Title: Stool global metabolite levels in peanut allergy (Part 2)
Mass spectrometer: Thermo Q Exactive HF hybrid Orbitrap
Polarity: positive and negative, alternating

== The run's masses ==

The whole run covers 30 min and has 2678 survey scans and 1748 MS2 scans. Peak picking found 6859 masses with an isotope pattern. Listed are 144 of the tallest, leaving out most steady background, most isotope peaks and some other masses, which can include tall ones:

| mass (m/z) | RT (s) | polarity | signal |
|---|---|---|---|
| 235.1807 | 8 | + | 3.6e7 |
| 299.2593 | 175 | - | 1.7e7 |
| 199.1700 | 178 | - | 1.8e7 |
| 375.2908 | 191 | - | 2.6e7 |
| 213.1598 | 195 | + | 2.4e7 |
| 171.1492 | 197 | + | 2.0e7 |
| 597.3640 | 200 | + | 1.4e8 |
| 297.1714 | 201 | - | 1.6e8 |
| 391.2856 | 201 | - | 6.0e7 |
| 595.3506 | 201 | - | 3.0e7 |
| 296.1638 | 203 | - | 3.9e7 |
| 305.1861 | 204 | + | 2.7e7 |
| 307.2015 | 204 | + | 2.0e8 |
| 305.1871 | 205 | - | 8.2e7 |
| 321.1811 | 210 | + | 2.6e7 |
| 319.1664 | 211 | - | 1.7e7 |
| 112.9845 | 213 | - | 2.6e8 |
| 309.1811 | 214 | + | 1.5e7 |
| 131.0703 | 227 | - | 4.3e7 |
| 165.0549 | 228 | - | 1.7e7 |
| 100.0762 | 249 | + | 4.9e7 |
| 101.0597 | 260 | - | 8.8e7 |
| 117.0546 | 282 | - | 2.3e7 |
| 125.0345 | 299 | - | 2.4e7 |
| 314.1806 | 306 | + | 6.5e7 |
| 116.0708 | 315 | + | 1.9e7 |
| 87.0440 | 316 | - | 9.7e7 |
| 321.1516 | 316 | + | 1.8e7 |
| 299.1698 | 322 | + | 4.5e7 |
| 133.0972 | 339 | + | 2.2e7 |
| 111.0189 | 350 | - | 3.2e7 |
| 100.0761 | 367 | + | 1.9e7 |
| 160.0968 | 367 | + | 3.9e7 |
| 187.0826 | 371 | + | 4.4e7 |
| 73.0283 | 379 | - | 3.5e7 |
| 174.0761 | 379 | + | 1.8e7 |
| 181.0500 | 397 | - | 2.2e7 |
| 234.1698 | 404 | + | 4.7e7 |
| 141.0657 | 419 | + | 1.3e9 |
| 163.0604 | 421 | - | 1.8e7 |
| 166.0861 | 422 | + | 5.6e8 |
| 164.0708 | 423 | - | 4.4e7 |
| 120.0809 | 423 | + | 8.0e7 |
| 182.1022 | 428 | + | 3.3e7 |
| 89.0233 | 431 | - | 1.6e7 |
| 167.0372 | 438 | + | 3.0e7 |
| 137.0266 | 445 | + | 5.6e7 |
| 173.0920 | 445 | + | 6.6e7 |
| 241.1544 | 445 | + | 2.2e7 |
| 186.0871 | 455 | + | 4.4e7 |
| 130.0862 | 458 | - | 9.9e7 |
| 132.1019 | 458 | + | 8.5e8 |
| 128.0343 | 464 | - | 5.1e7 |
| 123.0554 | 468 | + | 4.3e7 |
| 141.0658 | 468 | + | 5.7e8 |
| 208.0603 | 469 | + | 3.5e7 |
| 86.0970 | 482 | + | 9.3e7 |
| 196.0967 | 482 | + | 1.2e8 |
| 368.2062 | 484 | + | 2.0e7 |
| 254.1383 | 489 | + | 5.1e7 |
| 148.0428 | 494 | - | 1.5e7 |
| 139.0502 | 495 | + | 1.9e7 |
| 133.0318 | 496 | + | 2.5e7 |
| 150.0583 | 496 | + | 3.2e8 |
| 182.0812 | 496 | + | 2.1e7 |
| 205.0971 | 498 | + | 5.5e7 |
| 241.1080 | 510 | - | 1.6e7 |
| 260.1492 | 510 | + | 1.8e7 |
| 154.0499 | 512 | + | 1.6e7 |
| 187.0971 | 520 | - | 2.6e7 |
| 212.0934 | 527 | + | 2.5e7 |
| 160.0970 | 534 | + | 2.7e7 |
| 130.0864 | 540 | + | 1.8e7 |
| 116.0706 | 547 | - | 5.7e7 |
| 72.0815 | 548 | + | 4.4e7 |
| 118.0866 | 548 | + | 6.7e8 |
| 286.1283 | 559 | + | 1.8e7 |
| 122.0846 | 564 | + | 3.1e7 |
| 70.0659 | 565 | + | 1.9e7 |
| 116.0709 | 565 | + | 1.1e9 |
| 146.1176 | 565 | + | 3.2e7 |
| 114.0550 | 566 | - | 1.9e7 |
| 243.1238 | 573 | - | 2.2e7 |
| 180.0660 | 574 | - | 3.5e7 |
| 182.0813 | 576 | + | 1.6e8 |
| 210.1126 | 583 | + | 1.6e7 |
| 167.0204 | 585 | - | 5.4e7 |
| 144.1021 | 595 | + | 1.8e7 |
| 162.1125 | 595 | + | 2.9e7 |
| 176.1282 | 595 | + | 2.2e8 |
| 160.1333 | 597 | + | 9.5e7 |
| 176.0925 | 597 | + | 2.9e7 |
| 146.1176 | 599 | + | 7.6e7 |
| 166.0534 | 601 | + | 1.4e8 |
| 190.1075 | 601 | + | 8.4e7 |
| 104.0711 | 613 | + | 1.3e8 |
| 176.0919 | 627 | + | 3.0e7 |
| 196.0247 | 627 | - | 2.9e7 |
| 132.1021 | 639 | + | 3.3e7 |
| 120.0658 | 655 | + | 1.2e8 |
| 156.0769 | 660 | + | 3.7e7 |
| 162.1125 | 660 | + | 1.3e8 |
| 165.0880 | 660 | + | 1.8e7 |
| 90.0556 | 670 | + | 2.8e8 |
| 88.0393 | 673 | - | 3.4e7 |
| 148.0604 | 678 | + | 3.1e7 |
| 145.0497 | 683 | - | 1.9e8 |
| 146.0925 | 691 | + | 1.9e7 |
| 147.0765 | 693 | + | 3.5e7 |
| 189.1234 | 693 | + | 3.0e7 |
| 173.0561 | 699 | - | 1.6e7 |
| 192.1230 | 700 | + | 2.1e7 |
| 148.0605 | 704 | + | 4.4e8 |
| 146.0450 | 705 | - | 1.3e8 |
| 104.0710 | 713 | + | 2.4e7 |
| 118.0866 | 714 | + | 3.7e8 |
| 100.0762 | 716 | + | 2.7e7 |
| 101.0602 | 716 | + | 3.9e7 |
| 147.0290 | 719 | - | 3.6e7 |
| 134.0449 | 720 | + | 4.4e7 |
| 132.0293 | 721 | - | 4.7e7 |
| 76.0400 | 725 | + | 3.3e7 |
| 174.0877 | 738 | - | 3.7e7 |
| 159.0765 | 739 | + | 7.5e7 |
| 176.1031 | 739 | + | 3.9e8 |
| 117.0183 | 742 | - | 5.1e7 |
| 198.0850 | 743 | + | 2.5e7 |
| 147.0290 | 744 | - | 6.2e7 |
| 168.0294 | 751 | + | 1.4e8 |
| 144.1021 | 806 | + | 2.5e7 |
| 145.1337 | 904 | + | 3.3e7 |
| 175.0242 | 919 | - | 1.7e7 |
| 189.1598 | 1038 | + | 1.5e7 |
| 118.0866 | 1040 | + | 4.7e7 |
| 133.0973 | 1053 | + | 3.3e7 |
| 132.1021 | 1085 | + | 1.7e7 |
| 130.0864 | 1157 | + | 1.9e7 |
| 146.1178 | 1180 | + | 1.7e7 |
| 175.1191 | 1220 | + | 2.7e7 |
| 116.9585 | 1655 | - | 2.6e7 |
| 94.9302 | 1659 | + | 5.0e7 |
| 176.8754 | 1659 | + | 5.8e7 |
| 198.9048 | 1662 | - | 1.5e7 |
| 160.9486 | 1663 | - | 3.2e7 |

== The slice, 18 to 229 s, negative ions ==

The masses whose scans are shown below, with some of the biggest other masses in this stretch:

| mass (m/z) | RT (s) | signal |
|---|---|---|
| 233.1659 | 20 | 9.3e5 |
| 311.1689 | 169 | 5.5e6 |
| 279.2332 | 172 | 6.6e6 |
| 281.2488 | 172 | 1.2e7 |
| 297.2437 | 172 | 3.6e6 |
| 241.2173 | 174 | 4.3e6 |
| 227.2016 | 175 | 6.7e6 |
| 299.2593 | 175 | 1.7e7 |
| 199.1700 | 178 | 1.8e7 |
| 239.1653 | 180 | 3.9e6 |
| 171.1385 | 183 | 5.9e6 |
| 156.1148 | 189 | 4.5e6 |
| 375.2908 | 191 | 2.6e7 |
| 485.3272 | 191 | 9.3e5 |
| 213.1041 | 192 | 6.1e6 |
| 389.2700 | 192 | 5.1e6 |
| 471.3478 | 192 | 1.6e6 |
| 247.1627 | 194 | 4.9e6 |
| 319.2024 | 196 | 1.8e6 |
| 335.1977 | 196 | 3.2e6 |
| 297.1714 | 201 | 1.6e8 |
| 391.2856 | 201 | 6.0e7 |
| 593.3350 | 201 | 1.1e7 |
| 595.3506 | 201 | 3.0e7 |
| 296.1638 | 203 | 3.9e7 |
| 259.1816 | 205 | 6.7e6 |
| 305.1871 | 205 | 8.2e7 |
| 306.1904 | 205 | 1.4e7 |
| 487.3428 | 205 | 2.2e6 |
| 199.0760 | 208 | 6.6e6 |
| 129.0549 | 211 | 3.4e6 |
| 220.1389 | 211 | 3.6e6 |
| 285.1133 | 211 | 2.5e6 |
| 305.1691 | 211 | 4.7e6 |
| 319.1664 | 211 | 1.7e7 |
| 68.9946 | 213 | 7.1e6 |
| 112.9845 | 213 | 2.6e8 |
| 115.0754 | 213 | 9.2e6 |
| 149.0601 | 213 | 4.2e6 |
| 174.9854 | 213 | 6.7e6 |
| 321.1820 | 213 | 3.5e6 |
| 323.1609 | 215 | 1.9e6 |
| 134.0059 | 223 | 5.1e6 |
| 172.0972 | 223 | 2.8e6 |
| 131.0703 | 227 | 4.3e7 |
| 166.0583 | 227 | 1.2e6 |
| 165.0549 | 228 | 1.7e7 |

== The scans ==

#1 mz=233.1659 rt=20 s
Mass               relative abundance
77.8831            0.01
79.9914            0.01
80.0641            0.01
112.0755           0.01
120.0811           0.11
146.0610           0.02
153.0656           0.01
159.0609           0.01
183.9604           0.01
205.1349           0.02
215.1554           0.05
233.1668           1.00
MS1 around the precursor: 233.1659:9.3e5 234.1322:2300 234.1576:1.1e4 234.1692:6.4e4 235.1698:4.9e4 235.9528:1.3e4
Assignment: C14H21N2O-; most likely C14H22N2O as [M-H]-. No structure assigned. (p = 0.75). Likely class: Benzene and substituted derivatives.
Peaks:
  120.0811 C8H10N-
  146.0610 C9H8NO-
  205.1349 C12H17N2O-
  215.1554 C14H19N2-
  233.1668 C14H21N2O- precursor

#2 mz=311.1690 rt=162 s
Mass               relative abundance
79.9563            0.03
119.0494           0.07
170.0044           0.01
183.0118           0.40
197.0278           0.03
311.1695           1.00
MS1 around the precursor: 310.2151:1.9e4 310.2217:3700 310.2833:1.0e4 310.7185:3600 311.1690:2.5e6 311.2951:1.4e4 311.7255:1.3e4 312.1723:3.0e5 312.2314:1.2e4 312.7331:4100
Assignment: C17H27O3S-; most likely C17H28O3S as [M-H]-. No structure assigned. (p = 1.00). Likely class: Benzene and substituted derivatives.
Peaks:
  119.0494 C8H7O-
  183.0118 C8H7O3S-
  197.0278 C9H9O3S-
  311.1695 C17H27O3S- precursor

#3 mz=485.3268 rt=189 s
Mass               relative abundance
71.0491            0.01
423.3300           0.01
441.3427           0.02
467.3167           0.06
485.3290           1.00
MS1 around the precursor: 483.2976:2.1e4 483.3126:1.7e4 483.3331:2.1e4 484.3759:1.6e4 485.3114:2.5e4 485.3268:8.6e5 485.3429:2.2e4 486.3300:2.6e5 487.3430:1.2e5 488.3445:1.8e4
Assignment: C30H45O5-; most likely C30H46O5 as [M-H]-. No structure assigned. (p = 0.99). Likely class: Prenol lipids.
Peaks:
  423.3300 C29H43O2-
  467.3167 C30H43O4-
  485.3290 C30H45O5- precursor
Ranked candidates for C30H46O5 [M-H]-:
  2alpha,19alpha-Dihydroxy-3-oxo-urs-12-en-28-oic acid, CC1CCC2(C(=O)O)CCC3(C)C(=CCC4C5(C)CC(O)C(=O)C(C)(C)C5CCC43C)C2C1(C)O: 44%
  CC1CCC2(C(=O)O)CCC3(C)C(=CCC4C5(C)CCC(=O)C(C)(C)C5C(O)CC43C)C2C1(C)O: 8%
  CC1CCC2(C(=O)O)CCC3(C)C(=CCC4C5(C)C(O)CC(=O)C(C)(C)C5CCC43C)C2C1(C)O: 5%
  CC1CCC2(C(=O)O)CCC3(C)C(=CCC4C5(C)CC(C(=O)O)C(C)(C)C5CCC43C)C2C1(C)O: 4%
  something else: 39%

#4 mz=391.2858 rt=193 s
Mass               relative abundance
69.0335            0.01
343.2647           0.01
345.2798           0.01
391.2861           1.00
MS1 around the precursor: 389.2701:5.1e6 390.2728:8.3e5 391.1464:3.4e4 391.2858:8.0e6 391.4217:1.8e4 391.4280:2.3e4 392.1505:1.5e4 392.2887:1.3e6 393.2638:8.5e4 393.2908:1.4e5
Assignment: Composition C24H39O4-; not identified further. (p = 1.00). Likely class: Steroids and steroid derivatives.
Peaks:
  343.2647 C23H35O2-
  345.2798 C23H37O2-
  391.2861 C24H39O4- precursor

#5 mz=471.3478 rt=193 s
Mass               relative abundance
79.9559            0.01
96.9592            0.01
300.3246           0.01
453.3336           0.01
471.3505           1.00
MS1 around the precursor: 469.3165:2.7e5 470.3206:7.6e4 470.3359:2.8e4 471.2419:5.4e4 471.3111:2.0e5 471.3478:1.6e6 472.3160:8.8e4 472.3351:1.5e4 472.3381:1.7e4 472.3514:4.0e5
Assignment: Tentative composition C30H47O4-.

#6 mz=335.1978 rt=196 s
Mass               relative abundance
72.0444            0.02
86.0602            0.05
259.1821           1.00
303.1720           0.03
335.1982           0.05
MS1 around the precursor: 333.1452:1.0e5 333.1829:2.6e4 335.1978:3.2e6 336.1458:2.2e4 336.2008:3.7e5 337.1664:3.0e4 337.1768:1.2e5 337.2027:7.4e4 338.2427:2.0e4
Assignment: Ranked ion formulas (unconfirmed): C18H27N2O4-, score 0.77. If right, neutral C18H28N2O4, [M-H]-. Under C18H27N2O4-: assigned ions: 259.1821 C16H23N2O-, 86.0602 C4H8NO-. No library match.

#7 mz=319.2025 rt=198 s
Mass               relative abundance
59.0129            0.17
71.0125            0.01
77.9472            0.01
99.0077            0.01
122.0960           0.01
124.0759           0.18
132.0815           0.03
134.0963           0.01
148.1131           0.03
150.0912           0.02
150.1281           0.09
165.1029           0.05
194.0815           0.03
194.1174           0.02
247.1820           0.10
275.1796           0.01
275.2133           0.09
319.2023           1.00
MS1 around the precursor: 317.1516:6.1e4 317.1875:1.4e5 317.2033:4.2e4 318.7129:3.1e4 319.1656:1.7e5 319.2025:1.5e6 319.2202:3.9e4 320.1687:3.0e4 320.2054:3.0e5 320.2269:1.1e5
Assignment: Level 4: C18H28N2O3 | [M-H]-.
Peaks:
  59.0129 C2H3O2-
  124.0759 C7H10NO-
  132.0815 C9H10N-
  148.1131 C10H14N-
  150.1281 C10H16N-
  165.1029 C9H13N2O-
  194.0815 C10H12NO3-
  247.1820 C15H23N2O-
  275.2133 C17H27N2O-
  319.2023 C18H27N2O3- precursor

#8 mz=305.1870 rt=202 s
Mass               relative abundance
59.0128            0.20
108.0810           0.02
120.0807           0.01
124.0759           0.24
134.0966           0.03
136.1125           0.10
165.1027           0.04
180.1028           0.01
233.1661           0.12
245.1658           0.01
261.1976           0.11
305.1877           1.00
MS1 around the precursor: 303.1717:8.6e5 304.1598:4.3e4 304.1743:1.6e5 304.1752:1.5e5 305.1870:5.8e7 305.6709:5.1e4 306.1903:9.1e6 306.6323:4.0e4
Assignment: C17H25N2O3-; most likely C17H26N2O3 as [M-H]-. No structure assigned. (p = 0.95).
Peaks:
  108.0810 C7H10N-
  124.0759 C7H10NO-
  134.0966 C9H12N-
  136.1125 C9H14N-
  165.1027 C9H13N2O-
  180.1028 C10H14NO2-
  233.1661 C14H21N2O-
  261.1976 C16H25N2O-
  305.1877 C17H25N2O3- precursor

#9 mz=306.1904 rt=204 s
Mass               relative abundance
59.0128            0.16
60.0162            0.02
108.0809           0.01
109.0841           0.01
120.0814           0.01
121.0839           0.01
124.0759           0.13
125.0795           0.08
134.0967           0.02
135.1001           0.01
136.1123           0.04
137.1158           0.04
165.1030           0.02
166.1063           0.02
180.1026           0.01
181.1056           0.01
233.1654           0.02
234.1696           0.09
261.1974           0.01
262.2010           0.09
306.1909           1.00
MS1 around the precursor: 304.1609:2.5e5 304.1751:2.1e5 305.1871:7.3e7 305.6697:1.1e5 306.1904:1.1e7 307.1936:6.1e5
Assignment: Composition C17H25N2O3-; not identified further. What was isolated is the M+1 isotope of that ion.

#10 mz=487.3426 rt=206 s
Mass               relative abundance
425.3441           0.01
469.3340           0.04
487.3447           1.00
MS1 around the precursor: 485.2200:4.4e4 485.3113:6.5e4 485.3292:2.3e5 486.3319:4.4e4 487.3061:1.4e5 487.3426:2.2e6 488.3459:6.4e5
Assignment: C30H47O5-; most likely C30H48O5 as [M-H]-. No structure assigned. (p = 0.71). Likely class: Prenol lipids. This scan alone may not settle the call.
Peaks:
  425.3441 C29H45O2-
  469.3340 C30H45O4-
  487.3447 C30H47O5- precursor
Ranked candidates for C30H48O5 [M-H]-:
  euscaphic acid, CC1CCC2(C(=O)O)CCC3(C)C(=CCC4C5(C)CC(O)C(O)C(C)(C)C5CCC43C)C2C1(C)O: 44%
  something else: 56%

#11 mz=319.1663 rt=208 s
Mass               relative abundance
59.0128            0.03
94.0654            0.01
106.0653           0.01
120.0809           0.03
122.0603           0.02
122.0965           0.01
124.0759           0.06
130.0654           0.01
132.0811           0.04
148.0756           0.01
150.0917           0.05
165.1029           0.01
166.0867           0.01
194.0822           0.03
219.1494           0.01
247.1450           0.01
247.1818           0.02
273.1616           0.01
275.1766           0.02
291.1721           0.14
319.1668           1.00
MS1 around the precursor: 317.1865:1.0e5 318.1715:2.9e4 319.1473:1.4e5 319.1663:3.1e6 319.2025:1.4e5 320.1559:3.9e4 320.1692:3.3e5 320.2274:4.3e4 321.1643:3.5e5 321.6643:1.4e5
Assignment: Composition C17H23N2O4-; not identified further. (p = 0.99).
Peaks:
  59.0128 C2H3O2-
  94.0654 C6H8N-
  122.0603 C7H8NO-
  124.0759 C7H10NO-
  130.0654 C9H8N-
  132.0811 C9H10N-
  150.0917 C9H12NO-
  165.1029 C9H13N2O-
  166.0867 C9H12NO2-
  194.0822 C10H12NO3-
  219.1494 C13H19N2O-
  247.1450 C14H19N2O2-
  247.1818 C15H23N2O-
  273.1616 C16H21N2O2-
  275.1766 C16H23N2O2-
  291.1721 C16H23N2O3-
  319.1668 C17H23N2O4- precursor

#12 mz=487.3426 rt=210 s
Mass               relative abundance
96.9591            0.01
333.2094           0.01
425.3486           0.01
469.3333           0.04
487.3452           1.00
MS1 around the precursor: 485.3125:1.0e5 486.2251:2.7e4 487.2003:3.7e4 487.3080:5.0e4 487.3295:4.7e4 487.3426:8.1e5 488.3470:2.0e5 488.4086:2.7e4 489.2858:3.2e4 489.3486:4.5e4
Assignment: C30H47O5-; most likely C30H48O5 as [M-H]-. No structure assigned. (p = 0.71). Likely class: Prenol lipids.
Peaks:
  333.2094 C20H29O4-
  469.3333 C30H45O4-
  487.3452 C30H47O5- precursor
Ranked candidates for C30H48O5 [M-H]-:
  CC12CCC3C(C)(CCC(O)C3(C)C(=O)O)C1CCC1C(C2)C(=O)CC2C(C)(C)C(O)CCC12C: 24%
  CC12CCC3C(C)(CCC(O)C3(C)C(=O)O)C1CCC1C(=CCC3C(C)(C)C(O)C(O)CC13C)C2: 9%
  CC1CCC2(C(=O)O)CCC3(C)C(=CCC4C5(C)CCC(O)(O)C(C)(C)C5CCC43C)C2C1(C)O: 6%
  something else: 61%

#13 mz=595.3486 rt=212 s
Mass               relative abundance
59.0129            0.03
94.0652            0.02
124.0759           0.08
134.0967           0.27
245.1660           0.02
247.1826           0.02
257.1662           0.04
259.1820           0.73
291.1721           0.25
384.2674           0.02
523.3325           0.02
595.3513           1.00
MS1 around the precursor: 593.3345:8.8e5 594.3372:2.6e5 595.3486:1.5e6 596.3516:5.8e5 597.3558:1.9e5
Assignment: Likely Stercobilinogen, CCC1C(=O)NC(Cc2[nH]c(Cc3[nH]c(CC4NC(=O)C(C)C4CC)c(C)c3CCC(=O)O)c(CCC(=O)O)c2C)C1C (C33H48N4O6, [M-H]-). (p = 0.73). Likely class: Tetrapyrroles and derivatives.
Peaks:
  134.0967 C9H12N-
  257.1662 C16H21N2O-
  259.1820 C16H23N2O-
  291.1721 C16H23N2O3-
  595.3513 C33H47N4O6- precursor
Ranked candidates for C33H48N4O6 [M-H]-:
  Stercobilinogen, CCC1C(=O)NC(Cc2[nH]c(Cc3[nH]c(CC4NC(=O)C(C)C4CC)c(C)c3CCC(=O)O)c(CCC(=O)O)c2C)C1C: 73%
  something else: 27%

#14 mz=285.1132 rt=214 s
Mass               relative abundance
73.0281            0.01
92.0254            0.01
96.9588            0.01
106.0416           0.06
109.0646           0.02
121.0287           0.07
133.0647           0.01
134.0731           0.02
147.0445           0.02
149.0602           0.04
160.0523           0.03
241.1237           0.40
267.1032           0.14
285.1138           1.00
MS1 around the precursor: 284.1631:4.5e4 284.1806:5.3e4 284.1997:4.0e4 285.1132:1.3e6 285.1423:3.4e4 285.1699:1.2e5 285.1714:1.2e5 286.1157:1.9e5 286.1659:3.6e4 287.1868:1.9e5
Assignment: C17H17O4-; most likely C17H18O4 as [M-H]-. No structure assigned. (p = 0.97).
Peaks:
  106.0416 C7H6O-•
  121.0287 C7H5O2-
  147.0445 C9H7O2-
  149.0602 C9H9O2-
  241.1237 C16H17O2-
  267.1032 C17H15O3-
  285.1138 C17H17O4- precursor
Ranked candidates for C17H18O4 [M-H]-:
  O=C(O)CCc1cc(O)cc(CCc2cccc(O)c2)c1: 10%
  2-hydroxy-6-[4-(4-hydroxyphenyl)butyl]benzoic acid, O=C(O)c1c(O)cccc1CCCCc1ccc(O)cc1: 4%
  something else: 86%

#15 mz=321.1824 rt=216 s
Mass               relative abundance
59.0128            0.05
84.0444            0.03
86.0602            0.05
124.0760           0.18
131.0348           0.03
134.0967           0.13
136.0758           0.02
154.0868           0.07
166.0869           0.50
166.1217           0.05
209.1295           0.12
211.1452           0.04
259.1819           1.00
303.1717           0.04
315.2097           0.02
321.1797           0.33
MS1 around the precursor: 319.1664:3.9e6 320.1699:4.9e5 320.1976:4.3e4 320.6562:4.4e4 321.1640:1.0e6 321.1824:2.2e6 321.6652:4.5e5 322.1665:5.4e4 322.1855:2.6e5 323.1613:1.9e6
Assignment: Composition C17H25N2O4-; not identified further. (p = 0.96).
Peaks:
  86.0602 C4H8NO-
  124.0760 C7H10NO-
  134.0967 C9H12N-
  154.0868 C8H12NO2-
  166.0869 C9H12NO2-
  209.1295 C11H17N2O2-
  259.1819 C16H23N2O-
  321.1797 C17H25N2O4- precursor

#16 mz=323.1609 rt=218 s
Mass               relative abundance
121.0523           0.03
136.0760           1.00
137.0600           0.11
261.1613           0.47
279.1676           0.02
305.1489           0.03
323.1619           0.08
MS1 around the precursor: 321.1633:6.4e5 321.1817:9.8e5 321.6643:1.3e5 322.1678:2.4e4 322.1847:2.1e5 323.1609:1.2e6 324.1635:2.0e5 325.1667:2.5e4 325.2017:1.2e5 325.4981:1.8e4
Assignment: C16H23N2O5-; most likely C16H24N2O5 as [M-H]-. No structure assigned. (p = 0.81).
Peaks:
  136.0760 C8H10NO-
  137.0600 C8H9O2-
  261.1613 C15H21N2O2-
  323.1619 C16H23N2O5- precursor

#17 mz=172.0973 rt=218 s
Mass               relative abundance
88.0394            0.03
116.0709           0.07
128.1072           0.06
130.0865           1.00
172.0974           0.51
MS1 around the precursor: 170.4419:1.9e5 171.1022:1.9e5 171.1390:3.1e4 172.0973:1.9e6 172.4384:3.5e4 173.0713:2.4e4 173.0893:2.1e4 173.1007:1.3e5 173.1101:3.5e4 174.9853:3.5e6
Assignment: Composition C8H14NO3-; not identified further. (p = 1.00). Likely class: Carboxylic acids and derivatives.
Peaks:
  116.0709 C5H10NO2-
  128.1072 C7H14NO-
  130.0865 C6H12NO2-
  172.0974 C8H14NO3- precursor

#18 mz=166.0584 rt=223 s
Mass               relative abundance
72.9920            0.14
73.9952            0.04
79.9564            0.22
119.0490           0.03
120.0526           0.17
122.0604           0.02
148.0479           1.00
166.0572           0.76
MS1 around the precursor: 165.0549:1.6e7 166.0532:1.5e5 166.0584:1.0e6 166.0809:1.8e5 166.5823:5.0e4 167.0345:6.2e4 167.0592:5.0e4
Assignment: Precursor loses H2O to 148.0479, CH2O2 to 120.0526. Formula: undetermined. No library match.

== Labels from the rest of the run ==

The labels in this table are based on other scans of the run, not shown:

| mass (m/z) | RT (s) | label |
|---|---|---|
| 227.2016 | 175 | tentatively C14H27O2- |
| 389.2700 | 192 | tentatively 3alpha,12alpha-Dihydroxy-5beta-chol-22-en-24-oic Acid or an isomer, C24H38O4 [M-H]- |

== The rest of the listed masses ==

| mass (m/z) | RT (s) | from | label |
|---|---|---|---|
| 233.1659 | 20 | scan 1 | probably C14H22N2O [M-H]- |
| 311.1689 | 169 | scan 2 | probably C17H28O3S [M-H]- |
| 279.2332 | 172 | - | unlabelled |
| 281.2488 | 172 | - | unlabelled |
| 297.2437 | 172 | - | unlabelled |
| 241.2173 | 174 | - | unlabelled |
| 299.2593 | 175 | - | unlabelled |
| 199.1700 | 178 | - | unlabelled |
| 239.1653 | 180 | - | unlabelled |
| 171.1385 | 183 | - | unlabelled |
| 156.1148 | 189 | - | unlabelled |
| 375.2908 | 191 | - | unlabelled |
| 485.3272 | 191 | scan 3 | probably C30H46O5 [M-H]- |
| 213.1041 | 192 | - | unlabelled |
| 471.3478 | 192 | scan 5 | tentatively C30H47O4- |
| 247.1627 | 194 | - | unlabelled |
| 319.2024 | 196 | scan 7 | probably C18H28N2O3 [M-H]- |
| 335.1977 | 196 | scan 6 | unlabelled |
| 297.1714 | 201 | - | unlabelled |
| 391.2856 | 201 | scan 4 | C24H39O4- |
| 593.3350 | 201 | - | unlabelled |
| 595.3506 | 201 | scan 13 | likely Stercobilinogen, C33H48N4O6 [M-H]- |
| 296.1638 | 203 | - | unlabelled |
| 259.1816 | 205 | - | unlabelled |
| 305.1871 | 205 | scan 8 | probably C17H26N2O3 [M-H]- |
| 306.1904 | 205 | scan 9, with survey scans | probably an isotope peak of 305.1871 |
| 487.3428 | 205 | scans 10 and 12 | probably C30H48O5 [M-H]- |
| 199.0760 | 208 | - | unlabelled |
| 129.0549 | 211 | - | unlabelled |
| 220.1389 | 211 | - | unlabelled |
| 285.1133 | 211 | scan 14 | probably C17H18O4 [M-H]- |
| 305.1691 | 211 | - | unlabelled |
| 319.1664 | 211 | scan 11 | C17H23N2O4- |
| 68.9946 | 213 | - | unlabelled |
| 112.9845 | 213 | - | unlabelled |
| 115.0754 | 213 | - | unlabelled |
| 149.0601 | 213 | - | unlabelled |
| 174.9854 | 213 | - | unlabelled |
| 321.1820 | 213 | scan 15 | C17H25N2O4- |
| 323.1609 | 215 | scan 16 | probably C16H24N2O5 [M-H]- |
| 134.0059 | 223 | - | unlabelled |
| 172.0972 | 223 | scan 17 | C8H14NO3- |
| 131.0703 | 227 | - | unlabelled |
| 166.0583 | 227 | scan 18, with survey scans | probably an isotope peak of 165.0549 |
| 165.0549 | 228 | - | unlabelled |